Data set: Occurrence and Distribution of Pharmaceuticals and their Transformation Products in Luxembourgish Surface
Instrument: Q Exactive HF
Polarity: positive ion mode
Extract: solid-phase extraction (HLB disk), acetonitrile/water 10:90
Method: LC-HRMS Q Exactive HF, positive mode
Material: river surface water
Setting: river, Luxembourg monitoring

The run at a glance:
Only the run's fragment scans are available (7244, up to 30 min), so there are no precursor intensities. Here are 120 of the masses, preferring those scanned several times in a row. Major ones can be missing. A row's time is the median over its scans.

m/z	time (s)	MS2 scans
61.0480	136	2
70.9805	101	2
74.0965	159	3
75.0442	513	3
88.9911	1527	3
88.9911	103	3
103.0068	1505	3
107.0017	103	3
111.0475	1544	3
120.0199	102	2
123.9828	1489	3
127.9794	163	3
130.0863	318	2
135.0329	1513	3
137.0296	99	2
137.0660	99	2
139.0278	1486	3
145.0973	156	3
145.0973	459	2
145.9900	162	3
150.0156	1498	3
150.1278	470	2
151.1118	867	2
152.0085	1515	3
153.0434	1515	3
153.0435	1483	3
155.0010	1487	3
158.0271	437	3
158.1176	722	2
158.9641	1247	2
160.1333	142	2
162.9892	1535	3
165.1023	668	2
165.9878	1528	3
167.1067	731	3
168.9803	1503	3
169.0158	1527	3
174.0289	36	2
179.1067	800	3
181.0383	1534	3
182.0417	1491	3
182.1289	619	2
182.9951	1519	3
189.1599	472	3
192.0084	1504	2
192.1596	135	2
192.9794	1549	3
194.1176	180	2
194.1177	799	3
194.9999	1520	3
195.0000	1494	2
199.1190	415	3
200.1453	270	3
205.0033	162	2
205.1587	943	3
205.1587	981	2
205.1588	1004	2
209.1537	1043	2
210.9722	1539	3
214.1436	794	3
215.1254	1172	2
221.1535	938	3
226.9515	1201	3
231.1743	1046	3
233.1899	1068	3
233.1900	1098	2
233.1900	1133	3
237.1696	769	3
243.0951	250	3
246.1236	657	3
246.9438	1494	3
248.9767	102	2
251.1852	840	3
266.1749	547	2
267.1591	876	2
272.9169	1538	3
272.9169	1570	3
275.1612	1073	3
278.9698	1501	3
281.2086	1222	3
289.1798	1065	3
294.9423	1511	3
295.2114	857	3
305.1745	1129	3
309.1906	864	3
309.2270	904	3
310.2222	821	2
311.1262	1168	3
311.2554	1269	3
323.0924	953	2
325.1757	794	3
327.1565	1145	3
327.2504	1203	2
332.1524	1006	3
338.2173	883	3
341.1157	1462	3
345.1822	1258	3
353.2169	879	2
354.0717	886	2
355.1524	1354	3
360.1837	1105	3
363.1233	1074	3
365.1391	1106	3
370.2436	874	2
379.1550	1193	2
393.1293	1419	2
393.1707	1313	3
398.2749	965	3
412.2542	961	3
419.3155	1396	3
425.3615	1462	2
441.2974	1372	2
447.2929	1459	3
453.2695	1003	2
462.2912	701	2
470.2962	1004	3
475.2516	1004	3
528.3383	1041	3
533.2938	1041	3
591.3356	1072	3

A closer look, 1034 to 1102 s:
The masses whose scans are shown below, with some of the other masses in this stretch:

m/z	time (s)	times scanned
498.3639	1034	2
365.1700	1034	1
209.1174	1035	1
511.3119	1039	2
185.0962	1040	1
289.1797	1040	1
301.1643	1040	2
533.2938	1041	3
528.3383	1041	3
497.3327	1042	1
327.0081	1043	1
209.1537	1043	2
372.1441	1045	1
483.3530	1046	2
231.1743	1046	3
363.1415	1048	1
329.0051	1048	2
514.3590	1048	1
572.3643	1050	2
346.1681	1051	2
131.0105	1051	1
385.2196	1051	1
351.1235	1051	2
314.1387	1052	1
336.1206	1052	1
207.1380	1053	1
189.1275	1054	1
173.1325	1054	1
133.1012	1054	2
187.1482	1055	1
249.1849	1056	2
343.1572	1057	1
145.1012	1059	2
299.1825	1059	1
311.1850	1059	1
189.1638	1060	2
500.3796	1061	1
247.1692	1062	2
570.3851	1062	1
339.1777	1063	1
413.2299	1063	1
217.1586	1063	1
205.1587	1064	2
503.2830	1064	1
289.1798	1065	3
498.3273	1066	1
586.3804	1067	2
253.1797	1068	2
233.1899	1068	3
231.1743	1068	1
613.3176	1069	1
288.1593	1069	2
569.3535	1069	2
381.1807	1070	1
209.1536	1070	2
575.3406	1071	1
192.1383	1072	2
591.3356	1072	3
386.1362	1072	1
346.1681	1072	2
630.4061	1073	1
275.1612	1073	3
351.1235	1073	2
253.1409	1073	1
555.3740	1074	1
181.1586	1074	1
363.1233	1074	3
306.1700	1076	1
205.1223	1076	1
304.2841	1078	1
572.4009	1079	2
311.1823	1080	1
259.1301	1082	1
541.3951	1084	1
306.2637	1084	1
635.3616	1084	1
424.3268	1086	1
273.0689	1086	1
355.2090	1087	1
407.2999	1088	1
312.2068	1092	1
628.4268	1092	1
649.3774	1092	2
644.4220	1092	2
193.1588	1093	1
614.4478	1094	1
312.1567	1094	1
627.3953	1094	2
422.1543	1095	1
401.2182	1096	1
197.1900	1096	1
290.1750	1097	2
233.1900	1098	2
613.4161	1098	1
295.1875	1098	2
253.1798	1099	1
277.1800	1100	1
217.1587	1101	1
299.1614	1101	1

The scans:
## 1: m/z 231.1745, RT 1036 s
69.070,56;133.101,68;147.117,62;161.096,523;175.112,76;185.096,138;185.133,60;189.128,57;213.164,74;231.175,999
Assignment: Composition C16H23O+; not identified further. (p = 0.99).
Peak formulas, by exact mass: 69.070 C5H9+ | 133.101 C10H13+ (loss of C6H10O) | 147.117 C11H15+ (loss of C5H8O) | 161.096 C11H13O+ (loss of C5H10) | 175.112 C12H15O+ (loss of C4H8) | 185.133 C14H17+ (loss of C2H6O) | 189.128 C13H17O+ (loss of C3H6) | 213.164 C16H21+ (loss of H2O) | 231.175 precursor

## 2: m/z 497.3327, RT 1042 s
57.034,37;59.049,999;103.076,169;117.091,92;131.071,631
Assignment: Composition C24H49O10+; not identified further. (p = 0.97).
Peak formulas, by exact mass: 59.049 C3H7O+ | 103.076 C5H11O2+ | 117.091 C6H13O2+ | 131.071 C6H11O3+

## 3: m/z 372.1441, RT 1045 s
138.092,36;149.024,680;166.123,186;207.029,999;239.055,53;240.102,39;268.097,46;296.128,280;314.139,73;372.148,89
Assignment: Composition C20H22NO6+; not identified further. (p = 0.97). Class: Benzene and substituted derivatives.
Peak formulas, by exact mass: 149.024 C8H5O3+ | 166.123 C10H16NO+ | 207.029 C10H7O5+ | 239.055 C11H11O6+ | 268.097 C16H14NO3+ | 296.128 C18H18NO3+ (loss of C2H4O3) | 314.139 C18H20NO4+ (loss of C2H2O2) | 372.148 precursor

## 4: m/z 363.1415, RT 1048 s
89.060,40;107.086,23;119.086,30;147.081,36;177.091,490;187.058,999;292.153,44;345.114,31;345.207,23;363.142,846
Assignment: C17H24NaO7+; most likely C17H24O7 as [M+Na]+. No structure assigned. (p = 0.90).
Peak formulas, by exact mass: 177.091 C11H13O2+ | 187.058 C6H12NaO5+ | 363.142 precursor

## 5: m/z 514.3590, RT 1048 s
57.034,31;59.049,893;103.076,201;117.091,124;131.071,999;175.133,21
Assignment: C24H52NO10+; most likely C24H48O10 as [M+NH4]+. No structure assigned. (p = 0.98).
Chance of each structure for C24H48O10 [M+NH4]+: CC(O)COC(C)COC(C)COC(C)COC(C)COC(C)COC(C)COC(C)C(=O)O (in silico) (0.16) | CC(O)COC(C)COC(C)COC(C)C(=O)OC(C)COC(C)COC(C)COC(C)CO (0.08) | CC(O)COC(C)COC(C)COC(C)COC(C)COC(C)COC(C)COCCC(=O)O (0.04) | something else (0.72)
Peak formulas, by exact mass: 59.049 C3H7O+ | 103.076 C5H11O2+ | 117.091 C6H13O2+ | 131.071 C6H11O3+

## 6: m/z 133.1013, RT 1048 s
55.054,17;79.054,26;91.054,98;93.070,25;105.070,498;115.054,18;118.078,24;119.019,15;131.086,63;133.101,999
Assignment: Composition C10H13+; not identified further. (p = 1.00).
Peak formulas, by exact mass: 79.054 C6H7+ (loss of C4H6) | 91.054 C7H7+ (loss of C3H6) | 93.070 C7H9+ (loss of C3H4) | 105.070 C8H9+ (loss of C2H4) | 133.101 precursor

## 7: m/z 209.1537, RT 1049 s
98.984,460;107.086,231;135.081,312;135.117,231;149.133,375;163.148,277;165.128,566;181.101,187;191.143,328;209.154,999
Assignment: Composition C13H21O2+; not identified further. (p = 1.00).
Peak formulas, by exact mass: 107.086 C8H11+ | 135.081 C9H11O+ (loss of C4H10O) | 135.117 C10H15+ (loss of C3H6O2) | 149.133 C11H17+ (loss of C2H4O2) | 163.148 C12H19+ (loss of CH2O2) | 165.128 C11H17O+ (loss of C2H4O) | 191.143 C13H19O+ (loss of H2O) | 209.154 precursor

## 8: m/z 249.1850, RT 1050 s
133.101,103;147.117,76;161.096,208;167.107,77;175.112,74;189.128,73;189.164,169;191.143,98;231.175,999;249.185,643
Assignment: C16H25O2+; most likely C16H24O2 as [M+H]+. No structure assigned. (p = 0.80).
Peak formulas, by exact mass: 133.101 C10H13+ | 147.117 C11H15+ | 161.096 C11H13O+ (loss of C5H12O) | 167.107 C10H15O2+ (loss of C6H10) | 175.112 C12H15O+ (loss of C4H10O) | 189.128 C13H17O+ (loss of C3H8O) | 189.164 C14H21+ (loss of C2H4O2) | 191.143 C13H19O+ (loss of C3H6O) | 231.175 C16H23O+ (loss of H2O) | 249.185 precursor

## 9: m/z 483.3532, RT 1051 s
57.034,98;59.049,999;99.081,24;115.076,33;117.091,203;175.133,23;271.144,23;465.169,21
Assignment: C24H50O9, seen as [M+H]+. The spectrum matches PPG (8), CC(O)COC(C)COC(C)COC(C)COC(C)COC(C)COC(C)COC(C)CO (MSI level 2). Class: Organic oxygen compounds > Organooxygen compounds.
Peak formulas, by exact mass: 57.034 C3H5O+ | 59.049 C3H7O+ | 99.081 C6H11O+ | 115.076 C6H11O2+ | 117.091 C6H13O2+ | 175.133 C9H19O3+

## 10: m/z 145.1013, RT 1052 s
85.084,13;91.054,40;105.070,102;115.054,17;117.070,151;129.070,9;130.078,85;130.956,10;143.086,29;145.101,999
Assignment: Composition C11H13+; not identified further. (p = 1.00).
Peak formulas, by exact mass: 91.054 C7H7+ (loss of C4H6) | 105.070 C8H9+ (loss of C3H4) | 115.054 C9H7+ (loss of C2H6) | 117.070 C9H9+ (loss of C2H4) | 129.070 C10H9+ (loss of CH4) | 130.078 C10H10+• | 145.101 precursor

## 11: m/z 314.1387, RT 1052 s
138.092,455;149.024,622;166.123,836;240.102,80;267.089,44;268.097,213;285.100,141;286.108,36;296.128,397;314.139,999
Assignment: Neutral formula C18H19NO4 ([M+H]+); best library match 2-[4-(Diethylamino)-2-hydroxybenzoyl]benzoic acid, SMILES CCN(CC)c1ccc(C(=O)c2ccccc2C(=O)O)c(O)c1. A positional isomer or stereoisomer could give the same spectrum.
Peak formulas, by exact mass: 138.092 C8H12NO+ | 149.024 C8H5O3+ from *C(=O)c1ccccc1C(=O)O | 166.123 C10H16NO+ from *c1ccc(N(CC)CC)cc1O | 240.102 C15H14NO2+ (loss of C3H6O2) | 268.097 C16H14NO3+ (loss of C2H6O) | 285.100 C16H15NO4+• | 286.108 C16H16NO4+ (loss of C2H4) | 296.128 C18H18NO3+ (loss of H2O) | 314.139 precursor

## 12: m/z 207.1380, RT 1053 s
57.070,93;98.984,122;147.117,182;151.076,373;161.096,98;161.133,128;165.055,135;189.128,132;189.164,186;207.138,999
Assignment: Composition C13H19O2+; not identified further. (p = 0.99).
Peak formulas, by exact mass: 57.070 C4H9+ | 147.117 C11H15+ (loss of C2H4O2) | 151.076 C9H11O2+ (loss of C4H8) | 161.096 C11H13O+ (loss of C2H6O) | 161.133 C12H17+ (loss of CH2O2) | 189.128 C13H17O+ (loss of H2O) | 207.138 precursor

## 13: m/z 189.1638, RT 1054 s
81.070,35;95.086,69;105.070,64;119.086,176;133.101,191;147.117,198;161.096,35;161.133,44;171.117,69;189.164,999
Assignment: Composition C14H21+; not identified further. (p = 1.00).
Peak formulas, by exact mass: 81.070 C6H9+ | 95.086 C7H11+ (loss of C7H10) | 105.070 C8H9+ (loss of C6H12) | 119.086 C9H11+ (loss of C5H10) | 133.101 C10H13+ (loss of C4H8) | 147.117 C11H15+ (loss of C3H6) | 161.133 C12H17+ (loss of C2H4) | 189.164 precursor

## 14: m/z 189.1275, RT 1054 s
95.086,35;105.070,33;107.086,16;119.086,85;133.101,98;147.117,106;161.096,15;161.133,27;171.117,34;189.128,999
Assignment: Composition C13H17O+; not identified further. (p = 1.00).
Peak formulas, by exact mass: 95.086 C7H11+ (loss of C6H6O) | 105.070 C8H9+ (loss of C5H8O) | 107.086 C8H11+ (loss of C5H6O) | 119.086 C9H11+ (loss of C4H6O) | 133.101 C10H13+ (loss of C3H4O) | 147.117 C11H15+ (loss of C2H2O) | 161.096 C11H13O+ (loss of C2H4) | 161.133 C12H17+ (loss of CO) | 171.117 C13H15+ (loss of H2O) | 189.128 precursor

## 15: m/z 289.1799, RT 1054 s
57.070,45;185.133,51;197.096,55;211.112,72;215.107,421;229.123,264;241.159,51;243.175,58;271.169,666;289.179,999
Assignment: Composition C18H25O3+; not identified further. (p = 0.99).
Peak formulas, by exact mass: 57.070 C4H9+ | 185.133 C14H17+ | 211.112 C15H15O+ | 215.107 C14H15O2+ (loss of C4H10O) | 229.123 C15H17O2+ (loss of C3H8O) | 241.159 C17H21O+ (loss of CH4O2) | 243.175 C17H23O+ (loss of CH2O2) | 271.169 C18H23O2+ (loss of H2O) | 289.179 precursor

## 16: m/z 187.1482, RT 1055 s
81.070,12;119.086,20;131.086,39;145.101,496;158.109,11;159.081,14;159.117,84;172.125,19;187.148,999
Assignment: Composition C14H19+; not identified further. (p = 1.00).
Peak formulas, by exact mass: 119.086 C9H11+ (loss of C5H8) | 131.086 C10H11+ (loss of C4H8) | 145.101 C11H13+ (loss of C3H6) | 159.117 C12H15+ (loss of C2H4) | 187.148 precursor

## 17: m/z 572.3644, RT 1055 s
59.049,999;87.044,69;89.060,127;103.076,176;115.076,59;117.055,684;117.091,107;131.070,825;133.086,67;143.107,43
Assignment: C26H54NO12+; most likely C26H50O12 as [M+NH4]+. No structure assigned. (p = 0.97).
Peak formulas, by exact mass: 59.049 C3H7O+ | 87.044 C4H7O2+ | 89.060 C4H9O2+ | 103.076 C5H11O2+ | 115.076 C6H11O2+ | 117.055 C5H9O3+ | 117.091 C6H13O2+ | 131.070 C6H11O3+ | 133.086 C6H13O3+ | 143.107 C8H15O2+

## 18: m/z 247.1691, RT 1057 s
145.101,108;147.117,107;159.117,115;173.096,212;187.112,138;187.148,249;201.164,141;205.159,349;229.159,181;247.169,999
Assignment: Composition C16H23O2+; not identified further. (p = 0.99).
Peak formulas, by exact mass: 145.101 C11H13+ | 147.117 C11H15+ | 159.117 C12H15+ (loss of C4H8O2) | 173.096 C12H13O+ (loss of C4H10O) | 187.112 C13H15O+ (loss of C3H8O) | 187.148 C14H19+ (loss of C2H4O2) | 201.164 C15H21+ (loss of CH2O2) | 205.159 C14H21O+ (loss of C2H2O) | 229.159 C16H21O+ (loss of H2O) | 247.169 precursor

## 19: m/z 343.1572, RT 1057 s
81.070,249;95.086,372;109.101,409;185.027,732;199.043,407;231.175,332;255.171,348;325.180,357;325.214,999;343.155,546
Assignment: C17H27O5S+; most likely C17H26O5S as [M+H]+. No structure assigned. (p = 0.77).
Peak formulas, by exact mass: 81.070 C6H9+ | 95.086 C7H11+ | 109.101 C8H13+ | 185.027 C8H9O3S+ | 199.043 C9H11O3S+ | 231.175 C16H23O+ | 343.155 precursor

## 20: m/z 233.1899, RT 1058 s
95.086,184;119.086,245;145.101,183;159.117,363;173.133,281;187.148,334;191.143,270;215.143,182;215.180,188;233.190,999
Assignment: Composition C16H25O+; not identified further. (p = 1.00).
Peak formulas, by exact mass: 95.086 C7H11+ | 119.086 C9H11+ | 145.101 C11H13+ (loss of C5H12O) | 159.117 C12H15+ (loss of C4H10O) | 173.133 C13H17+ (loss of C3H8O) | 187.148 C14H19+ (loss of C2H6O) | 191.143 C13H19O+ (loss of C3H6) | 215.180 C16H23+ (loss of H2O) | 233.190 precursor

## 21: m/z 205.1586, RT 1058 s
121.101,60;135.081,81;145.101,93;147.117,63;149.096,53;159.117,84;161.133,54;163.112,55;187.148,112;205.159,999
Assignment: Composition C14H21O+; not identified further. (p = 1.00).
Peak formulas, by exact mass: 121.101 C9H13+ (loss of C5H8O) | 135.081 C9H11O+ (loss of C5H10) | 145.101 C11H13+ (loss of C3H8O) | 147.117 C11H15+ (loss of C3H6O) | 149.096 C10H13O+ (loss of C4H8) | 159.117 C12H15+ (loss of C2H6O) | 161.133 C12H17+ (loss of C2H4O) | 163.112 C11H15O+ (loss of C3H6) | 187.148 C14H19+ (loss of H2O) | 205.159 precursor

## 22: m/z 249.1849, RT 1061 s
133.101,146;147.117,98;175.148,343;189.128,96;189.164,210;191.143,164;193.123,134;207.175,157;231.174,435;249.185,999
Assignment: C16H25O2+; most likely C16H24O2 as [M+H]+. No structure assigned. (p = 0.78).
Peak formulas, by exact mass: 133.101 C10H13+ | 147.117 C11H15+ | 175.148 C13H19+ (loss of C3H6O2) | 189.128 C13H17O+ (loss of C3H8O) | 189.164 C14H21+ (loss of C2H4O2) | 191.143 C13H19O+ (loss of C3H6O) | 193.123 C12H17O2+ (loss of C4H8) | 207.175 C14H23O+ (loss of C2H2O) | 231.174 C16H23O+ (loss of H2O) | 249.185 precursor

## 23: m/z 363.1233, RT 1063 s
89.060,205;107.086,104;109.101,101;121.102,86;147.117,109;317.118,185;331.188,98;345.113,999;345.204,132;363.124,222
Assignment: Formula only (level 4): ion C22H19O5+; adduct uncertain.
Peak formulas, by exact mass: 107.086 C8H11+ | 317.118 C21H17O3+ (loss of CH2O2) | 345.113 C22H17O4+ (loss of H2O) | 363.124 precursor

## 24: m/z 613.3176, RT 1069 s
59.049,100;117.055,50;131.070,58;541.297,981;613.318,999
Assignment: Low-mass fragments fit 131.070 C6H11O3+, 117.055 C5H9O3+, 59.049 C3H7O+. Ranked ion formulas (unconfirmed): C26H49N2O14+ 0.30; C38H45O7+ 0.09.

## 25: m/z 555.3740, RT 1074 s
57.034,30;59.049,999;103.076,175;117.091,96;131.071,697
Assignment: Composition C27H55O11+; not identified further. (p = 0.96).
Peak formulas, by exact mass: 59.049 C3H7O+ | 103.076 C5H11O2+ | 117.091 C6H13O2+ | 131.071 C6H11O3+

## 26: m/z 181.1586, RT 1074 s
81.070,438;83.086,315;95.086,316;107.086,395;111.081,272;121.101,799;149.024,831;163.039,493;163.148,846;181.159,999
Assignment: Composition C12H21O+; not identified further. (p = 1.00).
Peak formulas, by exact mass: 81.070 C6H9+ | 83.086 C6H11+ (loss of C6H10O) | 95.086 C7H11+ (loss of C5H10O) | 107.086 C8H11+ (loss of C4H10O) | 111.081 C7H11O+ (loss of C5H10) | 121.101 C9H13+ (loss of C3H8O) | 163.148 C12H19+ (loss of H2O) | 181.159 precursor

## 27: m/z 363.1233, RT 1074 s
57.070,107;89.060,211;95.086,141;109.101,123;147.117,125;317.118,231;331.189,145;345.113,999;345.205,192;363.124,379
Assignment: Formula only (level 4): ion C22H19O5+; adduct uncertain.
Peak formulas, by exact mass: 57.070 C4H9+ | 95.086 C7H11+ | 317.118 C21H17O3+ (loss of CH2O2) | 345.113 C22H17O4+ (loss of H2O) | 363.124 precursor

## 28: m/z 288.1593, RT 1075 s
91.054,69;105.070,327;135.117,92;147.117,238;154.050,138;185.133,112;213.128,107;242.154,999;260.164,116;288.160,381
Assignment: Composition C17H22NO3+; not identified further. (p = 1.00).
Peak formulas, by exact mass: 91.054 C7H7+ | 105.070 C8H9+ | 135.117 C10H15+ | 147.117 C11H15+ | 154.050 C7H8NO3+ | 185.133 C14H17+ | 213.128 C15H17O+ (loss of C2H5NO2) | 242.154 C16H20NO+ (loss of CH2O2) | 260.164 C16H22NO2+ (loss of CO) | 288.160 precursor

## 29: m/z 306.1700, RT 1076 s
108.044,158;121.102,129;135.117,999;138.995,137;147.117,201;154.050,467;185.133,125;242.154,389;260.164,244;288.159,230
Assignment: C17H24NO4+; most likely C17H23NO4 as [M+H]+. No structure assigned. (p = 0.87).
Peak formulas, by exact mass: 108.044 C6H6NO+ | 121.102 C9H13+ | 135.117 C10H15+ | 147.117 C11H15+ | 154.050 C7H8NO3+ | 185.133 C14H17+ | 242.154 C16H20NO+ (loss of CH2O2 + H2O) | 260.164 C16H22NO2+ (loss of CH2O2) | 288.159 C17H22NO3+ (loss of H2O)

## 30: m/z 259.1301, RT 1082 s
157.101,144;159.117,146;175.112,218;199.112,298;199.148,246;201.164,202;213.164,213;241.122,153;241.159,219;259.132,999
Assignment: Low-mass fragments fit 159.117 C12H15+.

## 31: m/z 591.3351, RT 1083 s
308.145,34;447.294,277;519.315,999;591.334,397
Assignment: Best ion formula, uncertain: C27H52NaO12+. (p = 0.53).
Peak formulas, by exact mass: 447.294 C21H44NaO8+ | 519.315 C24H48NaO10+ (loss of C3H4O2) | 591.334 precursor

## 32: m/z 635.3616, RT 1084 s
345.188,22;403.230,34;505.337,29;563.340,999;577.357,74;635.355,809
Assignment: Best ion formula, uncertain: C29H56NaO13+. (p = 0.78).
Chance of each structure for C29H56O13 [M+Na]+: CCCCCCCC(=O)OCCOCCOCCOCCOCCOCCOCCOCCOCCOCCC(=O)O (0.40) | CCCCC(CC)C(=O)OCCOCCOCCOCCOCCOCCOCCOCCOCCOCCC(=O)O (0.10) | CCCCCCCCC(=O)OCCOCCOCCOCCOCCOCCOCCOCCOCCOCC(=O)O (0.07) | C=CC(=O)OCCOCCOCCOCCOCCOCCOCCOCCOCCOCCOCCOCCCC (0.03) | something else (0.40)
Peak formulas, by exact mass: 563.340 C26H52NaO11+ (loss of C3H4O2) | 577.357 C27H54NaO11+ (loss of C2H2O2) | 635.355 precursor

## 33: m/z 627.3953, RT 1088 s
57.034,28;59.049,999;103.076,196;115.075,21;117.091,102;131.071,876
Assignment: Composition C30H59O13+; not identified further. (p = 0.91).
Peak formulas, by exact mass: 59.049 C3H7O+ | 103.076 C5H11O2+ | 117.091 C6H13O2+ | 131.071 C6H11O3+

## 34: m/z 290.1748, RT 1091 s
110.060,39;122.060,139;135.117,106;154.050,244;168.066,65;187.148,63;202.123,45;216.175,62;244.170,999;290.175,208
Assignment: Composition C17H24NO3+; not identified further. (p = 1.00).
Peak formulas, by exact mass: 122.060 C7H8NO+ | 135.117 C10H15+ | 154.050 C7H8NO3+ | 168.066 C8H10NO3+ | 187.148 C14H19+ | 202.123 C13H16NO+ (loss of C4H8O2) | 216.175 C15H22N+ (loss of C2H2O3) | 244.170 C16H22NO+ (loss of CH2O2) | 290.175 precursor

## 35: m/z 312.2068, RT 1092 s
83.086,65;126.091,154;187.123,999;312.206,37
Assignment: Composition C19H26N3O+; not identified further. (p = 0.99).
Peak formulas, by exact mass: 83.086 C6H11+ | 126.091 C7H12NO+ | 187.123 C12H15N2+ | 312.206 precursor

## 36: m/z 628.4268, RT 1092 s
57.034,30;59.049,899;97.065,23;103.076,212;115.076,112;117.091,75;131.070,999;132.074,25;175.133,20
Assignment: C30H62NO12+; most likely C30H58O12 as [M+NH4]+. No structure assigned. (p = 0.98).
Peak formulas, by exact mass: 59.049 C3H7O+ | 103.076 C5H11O2+ | 115.076 C6H11O2+ | 117.091 C6H13O2+ | 131.070 C6H11O3+

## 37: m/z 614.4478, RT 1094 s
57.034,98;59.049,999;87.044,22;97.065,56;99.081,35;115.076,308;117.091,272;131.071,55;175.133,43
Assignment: C30H64NO11+; most likely C30H60O11 as [M+NH4]+. No structure assigned. (p = 0.95). Class: Organooxygen compounds.
Chance of each structure for C30H60O11 [M+NH4]+: CC(O)COC(C)COC(C)COC(C)COC(C)COC(C)COC(C)COC(C)COC(C)COCC1CO1 (in silico) (0.16) | CC(CO)OCC(C)OCC(C)OCC(C)OCC(C)OCC(C)OCC(C)OCC(C)OCC(C)OCC1CO1 (in silico) (0.06) | something else (0.78)
Peak formulas, by exact mass: 57.034 C3H5O+ | 59.049 C3H7O+ | 97.065 C6H9O+ | 115.076 C6H11O2+ | 117.091 C6H13O2+ | 131.071 C6H11O3+ | 175.133 C9H19O3+

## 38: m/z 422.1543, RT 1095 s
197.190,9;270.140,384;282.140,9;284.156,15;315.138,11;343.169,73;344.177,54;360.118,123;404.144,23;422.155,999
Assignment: C20H25FN3O4S+; most likely C20H24FN3O4S as [M+H]+. No structure assigned. (p = 0.72).
Chance of each structure for C20H24FN3O4S [M+H]+: CC(C)c1nc(N(C)S(C)(=O)=O)nc(-c2ccc(F)cc2)c1C=CC1OCCO1 (0.24) | CCOC(=O)C=Cc1c(-c2ccc(F)cc2)nc(N(C)S(C)(=O)=O)nc1C(C)C (0.19) | something else (0.57)
Peak formulas, by exact mass: 270.140 C16H17FN3+ | 343.169 C19H22FN3O2+• | 344.177 C19H23FN3O2+ (loss of CH2O2S) | 360.118 C18H19FN3O2S+ (loss of C2H6O2) | 404.144 C20H23FN3O3S+ (loss of H2O) | 422.155 precursor

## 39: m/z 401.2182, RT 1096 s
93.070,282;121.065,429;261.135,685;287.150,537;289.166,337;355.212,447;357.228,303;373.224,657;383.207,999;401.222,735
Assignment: Losses from the precursor: H2O to 383.207, CO to 373.224, CO2 to 357.228. Ranked ion formulas (unconfirmed): C21H29N4O4+ 0.86; C21H37O3S2+ 0.11. Top candidate: [M+H]+ of C21H28N4O4. Under C21H29N4O4+: assigned ions: 383.207 C21H27N4O3+, 373.224 C20H29N4O3+, 357.228 C20H29N4O2+, 289.166 C15H21N4O2+, 287.150 C15H19N4O2+, 261.135 C13H17N4O2+, 121.065 C8H9O+, 93.070 C7H9+.

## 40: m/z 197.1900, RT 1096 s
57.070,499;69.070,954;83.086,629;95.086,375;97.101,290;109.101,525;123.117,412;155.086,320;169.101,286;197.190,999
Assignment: Composition C13H25O+; not identified further. (p = 1.00).
Peak formulas, by exact mass: 57.070 C4H9+ | 69.070 C5H9+ | 83.086 C6H11+ | 95.086 C7H11+ | 97.101 C7H13+ | 109.101 C8H13+ (loss of C5H12O) | 123.117 C9H15+ (loss of C4H10O) | 197.190 precursor

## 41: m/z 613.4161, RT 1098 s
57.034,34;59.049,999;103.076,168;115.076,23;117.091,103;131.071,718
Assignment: Composition C30H61O12+; not identified further. This ion alone may not settle the call. (p = 0.95).
Peak formulas, by exact mass: 59.049 C3H7O+ | 103.076 C5H11O2+ | 117.091 C6H13O2+ | 131.071 C6H11O3+

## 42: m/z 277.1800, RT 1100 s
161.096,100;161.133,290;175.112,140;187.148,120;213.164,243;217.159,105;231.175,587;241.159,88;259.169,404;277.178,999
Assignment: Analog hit: parthenolide | C=C1C(=O)OC2C1CCC(C)=CCCC1(C)OC21 | [M+H]+ | delta +28.0313 | +C2H4. Ion C17H25O3+, neutral C17H24O3. The formula is firmer than the structure.
Peak formulas, by exact mass: 161.096 C11H13O+ | 161.133 C12H17+ | 175.112 C12H15O+ | 187.148 C14H19+ (loss of C3H6O3) | 213.164 C16H21+ (loss of CH2O2 + H2O) | 217.159 C15H21O+ (loss of C2H4O2) | 231.175 C16H23O+ (loss of CH2O2) | 241.159 C17H21O+ (loss of 2 H2O) | 259.169 C17H23O2+ (loss of H2O) | 277.178 precursor

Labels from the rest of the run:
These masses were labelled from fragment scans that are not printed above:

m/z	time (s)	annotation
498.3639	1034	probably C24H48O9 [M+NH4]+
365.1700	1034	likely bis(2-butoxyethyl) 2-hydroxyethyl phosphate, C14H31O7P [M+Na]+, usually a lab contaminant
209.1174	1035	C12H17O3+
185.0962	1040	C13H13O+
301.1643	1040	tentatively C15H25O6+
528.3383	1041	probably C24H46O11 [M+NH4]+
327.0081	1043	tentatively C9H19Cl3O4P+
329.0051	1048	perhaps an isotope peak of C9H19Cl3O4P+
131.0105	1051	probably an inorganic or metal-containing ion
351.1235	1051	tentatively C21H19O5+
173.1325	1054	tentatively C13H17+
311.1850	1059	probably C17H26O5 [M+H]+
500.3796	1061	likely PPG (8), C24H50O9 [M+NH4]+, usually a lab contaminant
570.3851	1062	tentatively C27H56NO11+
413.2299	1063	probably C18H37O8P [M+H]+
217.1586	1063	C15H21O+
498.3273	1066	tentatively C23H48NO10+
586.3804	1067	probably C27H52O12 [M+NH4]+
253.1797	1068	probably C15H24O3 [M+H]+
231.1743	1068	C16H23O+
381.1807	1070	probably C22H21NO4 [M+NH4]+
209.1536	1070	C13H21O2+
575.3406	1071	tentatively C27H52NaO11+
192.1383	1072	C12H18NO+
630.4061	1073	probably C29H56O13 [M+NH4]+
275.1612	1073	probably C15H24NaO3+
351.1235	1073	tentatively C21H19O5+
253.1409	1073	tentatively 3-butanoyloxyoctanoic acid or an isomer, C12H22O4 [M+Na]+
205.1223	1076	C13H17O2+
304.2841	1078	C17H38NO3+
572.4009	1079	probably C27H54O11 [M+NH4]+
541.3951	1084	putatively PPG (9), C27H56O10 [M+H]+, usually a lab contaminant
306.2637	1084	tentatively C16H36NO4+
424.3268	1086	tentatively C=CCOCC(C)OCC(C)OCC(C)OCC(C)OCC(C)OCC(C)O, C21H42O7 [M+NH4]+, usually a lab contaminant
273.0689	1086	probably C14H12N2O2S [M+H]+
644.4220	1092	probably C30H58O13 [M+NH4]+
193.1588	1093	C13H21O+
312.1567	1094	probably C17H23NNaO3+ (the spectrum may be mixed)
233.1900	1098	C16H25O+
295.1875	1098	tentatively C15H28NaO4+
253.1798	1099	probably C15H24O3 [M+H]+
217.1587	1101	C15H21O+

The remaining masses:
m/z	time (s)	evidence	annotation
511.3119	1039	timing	probably [M+H]+ of the molecule that gives 528.3383 (C24H46O11)
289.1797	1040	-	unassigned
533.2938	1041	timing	probably [M+Na]+ of the molecule that gives 528.3383 (C24H46O11)
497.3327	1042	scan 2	C24H49O10+
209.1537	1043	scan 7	C13H21O2+
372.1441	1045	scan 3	C20H22NO6+
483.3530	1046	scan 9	putatively PPG (8), C24H50O9 [M+H]+, usually a lab contaminant
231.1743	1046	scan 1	C16H23O+
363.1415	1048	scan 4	probably C17H24O7 [M+Na]+
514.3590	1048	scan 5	probably C24H48O10 [M+NH4]+
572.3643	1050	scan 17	probably C26H50O12 [M+NH4]+
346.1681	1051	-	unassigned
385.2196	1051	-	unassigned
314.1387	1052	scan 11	putatively 2-[4-(Diethylamino)-2-hydroxybenzoyl]benzoic acid, C18H19NO4 [M+H]+, usually a lab contaminant
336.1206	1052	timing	probably [M+Na]+ of the molecule that gives 314.1387 (C18H19NO4), usually a lab contaminant
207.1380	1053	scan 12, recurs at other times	C13H19O2+ (perhaps background, or a peak's tail)
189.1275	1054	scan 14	C13H17O+
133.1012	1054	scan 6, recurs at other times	C10H13+ (perhaps background, or a peak's tail)
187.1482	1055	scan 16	C14H19+
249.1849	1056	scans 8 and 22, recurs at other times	probably C16H24O2 [M+H]+ (perhaps background, or a peak's tail)
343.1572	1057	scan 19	probably C17H26O5S [M+H]+
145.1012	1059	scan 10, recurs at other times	C11H13+ (perhaps background, or a peak's tail)
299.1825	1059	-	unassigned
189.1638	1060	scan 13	C14H21+
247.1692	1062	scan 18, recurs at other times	C16H23O2+ (perhaps background, or a peak's tail)
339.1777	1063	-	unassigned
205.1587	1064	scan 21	C14H21O+
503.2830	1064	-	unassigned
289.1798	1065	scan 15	C18H25O3+
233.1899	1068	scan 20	C16H25O+
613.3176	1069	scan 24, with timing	probably [M+2Na-H]+ of the molecule that gives 586.3804 (C27H52O12)
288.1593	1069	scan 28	C17H22NO3+
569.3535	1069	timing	probably [M+H]+ of the molecule that gives 586.3804 (C27H52O12)
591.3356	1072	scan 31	tentatively C27H52NaO12+
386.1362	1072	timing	probably [M+Na]+ of the molecule that gives 381.1807 (C22H21NO4)
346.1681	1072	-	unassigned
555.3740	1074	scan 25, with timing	probably [M+H]+ of the molecule that gives 572.4009 (C27H54O11)
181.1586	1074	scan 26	C12H21O+
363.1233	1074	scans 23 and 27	C22H19O5+
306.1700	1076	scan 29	probably C17H23NO4 [M+H]+
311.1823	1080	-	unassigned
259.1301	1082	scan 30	unassigned
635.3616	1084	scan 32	tentatively C29H56NaO13+
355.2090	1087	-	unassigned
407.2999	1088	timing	probably [M+H]+ of the molecule that gives 424.3268 (tentatively C=CCOCC(C)OCC(C)OCC(C)OCC(C)OCC(C)OCC(C)O), usually a lab contaminant
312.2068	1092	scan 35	C19H26N3O+
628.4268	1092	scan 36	probably C30H58O12 [M+NH4]+
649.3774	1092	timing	probably [M+Na]+ of the molecule that gives 644.4220 (C30H58O13)
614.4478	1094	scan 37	probably C30H60O11 [M+NH4]+
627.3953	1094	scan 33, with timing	probably [M+H]+ of the molecule that gives 644.4220 (C30H58O13)
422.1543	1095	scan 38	probably C20H24FN3O4S [M+H]+
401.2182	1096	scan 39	unassigned
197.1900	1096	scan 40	C13H25O+
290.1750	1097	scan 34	C17H24NO3+
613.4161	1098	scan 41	probably C30H61O12+
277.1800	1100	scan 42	probably C17H24O3 [M+H]+
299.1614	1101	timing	probably [M+Na]+ of the molecule that gives 277.1800 (C17H24O3)

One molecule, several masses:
- At 1041 s, 3 masses probably come from one molecule, C24H46O11: 528.3383 [M+NH4]+, 511.3119 [M+H]+ and 533.2938 [M+Na]+.
- At 1052 s, 2 masses probably come from one molecule, putatively 2-[4-(Diethylamino)-2-hydroxybenzoyl]benzoic acid (C18H19NO4), usually a lab contaminant: 314.1387 [M+H]+ and 336.1206 [M+Na]+.
- At 1067 s, 3 masses probably come from one molecule, C27H52O12: 586.3804 [M+NH4]+, 569.3535 [M+H]+ and 613.3176 [M+2Na-H]+.
- At 1070 s, 2 masses probably come from one molecule, C22H21NO4: 381.1807 [M+NH4]+ and 386.1362 [M+Na]+.
- At 1079 s, 2 masses probably come from one molecule, C27H54O11: 572.4009 [M+NH4]+ and 555.3740 [M+H]+.
- At 1086 s, 2 masses probably come from one molecule, tentatively C=CCOCC(C)OCC(C)OCC(C)OCC(C)OCC(C)OCC(C)O (C21H42O7), usually a lab contaminant: 424.3268 [M+NH4]+ and 407.2999 [M+H]+.
- At 1092 s, 3 masses probably come from one molecule, C30H58O13: 644.4220 [M+NH4]+, 627.3953 [M+H]+ and 649.3774 [M+Na]+.
- At 1100 s, 2 masses probably come from one molecule, C17H24O3: 277.1800 [M+H]+ and 299.1614 [M+Na]+.